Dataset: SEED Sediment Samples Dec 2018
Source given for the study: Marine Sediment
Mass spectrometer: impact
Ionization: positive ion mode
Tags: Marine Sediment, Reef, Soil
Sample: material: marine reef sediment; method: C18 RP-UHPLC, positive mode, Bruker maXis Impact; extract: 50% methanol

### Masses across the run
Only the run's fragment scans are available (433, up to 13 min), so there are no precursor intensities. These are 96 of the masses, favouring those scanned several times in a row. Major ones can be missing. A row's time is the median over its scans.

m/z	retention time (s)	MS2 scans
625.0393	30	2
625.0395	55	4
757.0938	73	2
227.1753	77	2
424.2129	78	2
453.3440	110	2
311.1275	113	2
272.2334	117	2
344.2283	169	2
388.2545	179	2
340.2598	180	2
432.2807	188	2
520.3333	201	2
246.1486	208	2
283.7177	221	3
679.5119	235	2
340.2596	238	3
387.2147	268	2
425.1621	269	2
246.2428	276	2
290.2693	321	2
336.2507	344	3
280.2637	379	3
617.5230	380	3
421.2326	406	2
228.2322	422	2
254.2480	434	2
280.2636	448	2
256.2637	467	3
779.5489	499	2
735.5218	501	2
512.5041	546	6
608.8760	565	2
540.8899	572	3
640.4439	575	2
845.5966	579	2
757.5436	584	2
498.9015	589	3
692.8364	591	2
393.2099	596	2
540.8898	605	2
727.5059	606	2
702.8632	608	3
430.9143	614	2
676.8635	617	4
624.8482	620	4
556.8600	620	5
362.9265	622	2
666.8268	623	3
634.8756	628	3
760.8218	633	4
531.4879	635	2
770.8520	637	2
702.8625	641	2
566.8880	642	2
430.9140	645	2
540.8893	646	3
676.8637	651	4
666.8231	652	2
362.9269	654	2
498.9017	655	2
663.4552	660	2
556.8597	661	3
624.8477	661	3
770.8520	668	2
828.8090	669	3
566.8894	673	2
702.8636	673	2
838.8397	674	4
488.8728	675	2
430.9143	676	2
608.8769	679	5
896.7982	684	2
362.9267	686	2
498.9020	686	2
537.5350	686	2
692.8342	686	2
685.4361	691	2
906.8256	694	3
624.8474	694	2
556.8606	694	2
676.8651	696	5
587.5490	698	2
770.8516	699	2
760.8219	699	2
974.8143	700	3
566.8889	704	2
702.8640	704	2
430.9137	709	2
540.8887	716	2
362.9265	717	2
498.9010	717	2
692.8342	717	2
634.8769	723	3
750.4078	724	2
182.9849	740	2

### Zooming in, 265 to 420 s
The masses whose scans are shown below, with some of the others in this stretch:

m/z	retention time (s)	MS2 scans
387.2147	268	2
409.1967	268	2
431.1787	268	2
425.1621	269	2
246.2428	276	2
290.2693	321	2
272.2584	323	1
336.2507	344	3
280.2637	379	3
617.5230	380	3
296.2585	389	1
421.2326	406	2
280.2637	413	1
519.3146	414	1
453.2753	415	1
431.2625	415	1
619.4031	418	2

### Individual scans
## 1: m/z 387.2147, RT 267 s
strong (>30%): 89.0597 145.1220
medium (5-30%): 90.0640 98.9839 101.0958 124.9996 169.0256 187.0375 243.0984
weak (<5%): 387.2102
Likely bis[2-(2-butoxyethoxy)ethyl] hydrogen phosphate, CCCCOCCOCCOP(=O)(O)OCCOCCOCCCC (C16H35O8P, [M+H]+). Estimated probability 0.70.
Peak assignments: 89.0597 C4H9O2+; 98.9839 H4O4P+; 101.0958 C6H13O+ from *CCOCCCC; 124.9996 C2H6O4P+; 145.1220 C8H17O2+ from *CCOCCOCCCC; 169.0256 C4H10O5P+; 243.0984 C8H20O6P+ from *OP(=O)(O)OCCOCCOCCCC; 387.2102 C16H36O8P+ (precursor)
Structure candidates for C16H35O8P [M+H]+, most likely first: bis[2-(2-butoxyethoxy)ethyl] hydrogen phosphate, CCCCOCCOCCOP(=O)(O)OCCOCCOCCCC: 70%; other: 30%

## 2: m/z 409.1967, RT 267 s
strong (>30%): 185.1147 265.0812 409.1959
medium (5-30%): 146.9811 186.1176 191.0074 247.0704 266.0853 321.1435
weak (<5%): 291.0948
Comes out with scan 1, and together they fit one molecule, C16H35O8P, as [M+H]+ there and [M+Na]+ here. Tentatively bis[2-(2-butoxyethoxy)ethyl] hydrogen phosphate, CCCCOCCOCCOP(=O)(O)OCCOCCOCCCC (C16H35O8P, [M+Na]+). Estimated probability 0.69.
Peak assignments: 146.9811 C2H5NaO4P+; 185.1147 C8H18NaO3+; 191.0074 C4H9NaO5P+; 247.0704 C8H17NaO5P+ (C8H18O3 lost); 265.0812 C8H19NaO6P+ (C8H16O2 lost); 321.1435 C12H27NaO6P+ (C4H8O2 lost); 409.1959 C16H35NaO8P+ (precursor)
Structure candidates for C16H35O8P [M+Na]+, most likely first: bis[2-(2-butoxyethoxy)ethyl] hydrogen phosphate, CCCCOCCOCCOP(=O)(O)OCCOCCOCCCC: 69%; other: 31%

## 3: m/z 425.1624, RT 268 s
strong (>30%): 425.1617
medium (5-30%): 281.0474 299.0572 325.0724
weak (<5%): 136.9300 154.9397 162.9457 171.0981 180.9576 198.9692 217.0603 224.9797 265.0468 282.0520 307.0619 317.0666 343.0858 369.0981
Likely metal adduct ion. Estimated probability 0.51.

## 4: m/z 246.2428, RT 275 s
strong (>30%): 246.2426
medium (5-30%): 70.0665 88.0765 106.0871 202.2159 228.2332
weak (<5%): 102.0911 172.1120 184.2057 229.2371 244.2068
Ion formula C14H32NO2+; adduct and structure open. A better scan would help confirm this.

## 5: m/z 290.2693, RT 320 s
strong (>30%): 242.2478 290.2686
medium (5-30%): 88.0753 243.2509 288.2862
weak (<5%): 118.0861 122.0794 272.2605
Ion C16H36NO3+, likely [M+H]+ of C16H35NO3; structure open. Estimated probability 0.81.
Peak assignments: 88.0753 C4H10NO+; 242.2478 C15H32NO+ (CH4O2 lost); 290.2686 C16H36NO3+ (precursor)
Structure candidates for C16H35NO3 [M+H]+, most likely first: N,N-bis(2-hydroxyethyl)dodecan-1-amine oxide, CCCCCCCCCCCC[N+]([O-])(CCO)CCO: 46%; other: 54%

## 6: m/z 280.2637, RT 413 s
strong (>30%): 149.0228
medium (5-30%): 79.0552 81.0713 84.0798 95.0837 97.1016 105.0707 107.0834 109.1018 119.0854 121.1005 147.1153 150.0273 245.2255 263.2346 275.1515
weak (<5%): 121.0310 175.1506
Tentative composition C18H34NO+. This spectrum alone may not be enough to confirm it. Much of the strong signal is not assigned to this ion.

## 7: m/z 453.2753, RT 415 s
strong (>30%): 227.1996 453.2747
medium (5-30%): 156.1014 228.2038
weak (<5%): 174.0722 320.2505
Tentatively Repaglinide, CCOc1cc(CC(=O)NC(CC(C)C)c2ccccc2N2CCCCC2)ccc1C(=O)O (C27H36N2O4, [M+H]+). Estimated probability 0.55.
Peak assignments: 156.1014 C8H14NO2+; 227.1996 C14H27O2+; 320.2505 C24H32+•; 453.2747 C27H37N2O4+ (precursor)
Structure candidates for C27H36N2O4 [M+H]+, most likely first: Repaglinide, CCOc1cc(CC(=O)NC(CC(C)C)c2ccccc2N2CCCCC2)ccc1C(=O)O: 55%; other: 45%

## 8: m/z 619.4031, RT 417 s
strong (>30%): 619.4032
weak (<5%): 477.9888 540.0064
Tentative composition C30H60NaO11+. A better scan would help confirm this.

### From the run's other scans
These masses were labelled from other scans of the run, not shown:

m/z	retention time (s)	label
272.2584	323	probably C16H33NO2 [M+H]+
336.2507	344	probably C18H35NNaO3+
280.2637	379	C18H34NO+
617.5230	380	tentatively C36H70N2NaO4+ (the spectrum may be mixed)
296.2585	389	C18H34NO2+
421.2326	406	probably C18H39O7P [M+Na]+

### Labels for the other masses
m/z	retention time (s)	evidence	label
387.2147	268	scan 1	likely bis[2-(2-butoxyethoxy)ethyl] hydrogen phosphate, C16H35O8P [M+H]+, usually a lab contaminant
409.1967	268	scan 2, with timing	probably [M+Na]+ of the molecule that gives 387.2147 (C16H35O8P), usually a lab contaminant
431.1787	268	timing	probably [M+2Na-H]+ of the molecule that gives 387.2147 (C16H35O8P), usually a lab contaminant
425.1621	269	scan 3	probably a metal adduct ion
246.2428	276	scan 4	probably C14H32NO2+
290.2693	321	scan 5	probably C16H35NO3 [M+H]+
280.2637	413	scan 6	tentatively C18H34NO+ (the spectrum may be mixed)
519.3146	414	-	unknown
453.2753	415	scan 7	tentatively Repaglinide, C27H36N2O4 [M+H]+
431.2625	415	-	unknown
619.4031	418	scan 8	tentatively C30H60NaO11+

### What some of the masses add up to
- At 268 s, 3 masses probably come from one molecule, likely bis[2-(2-butoxyethoxy)ethyl] hydrogen phosphate (C16H35O8P), usually a lab contaminant: 387.2147 [M+H]+, 409.1967 [M+Na]+ and 431.1787 [M+2Na-H]+.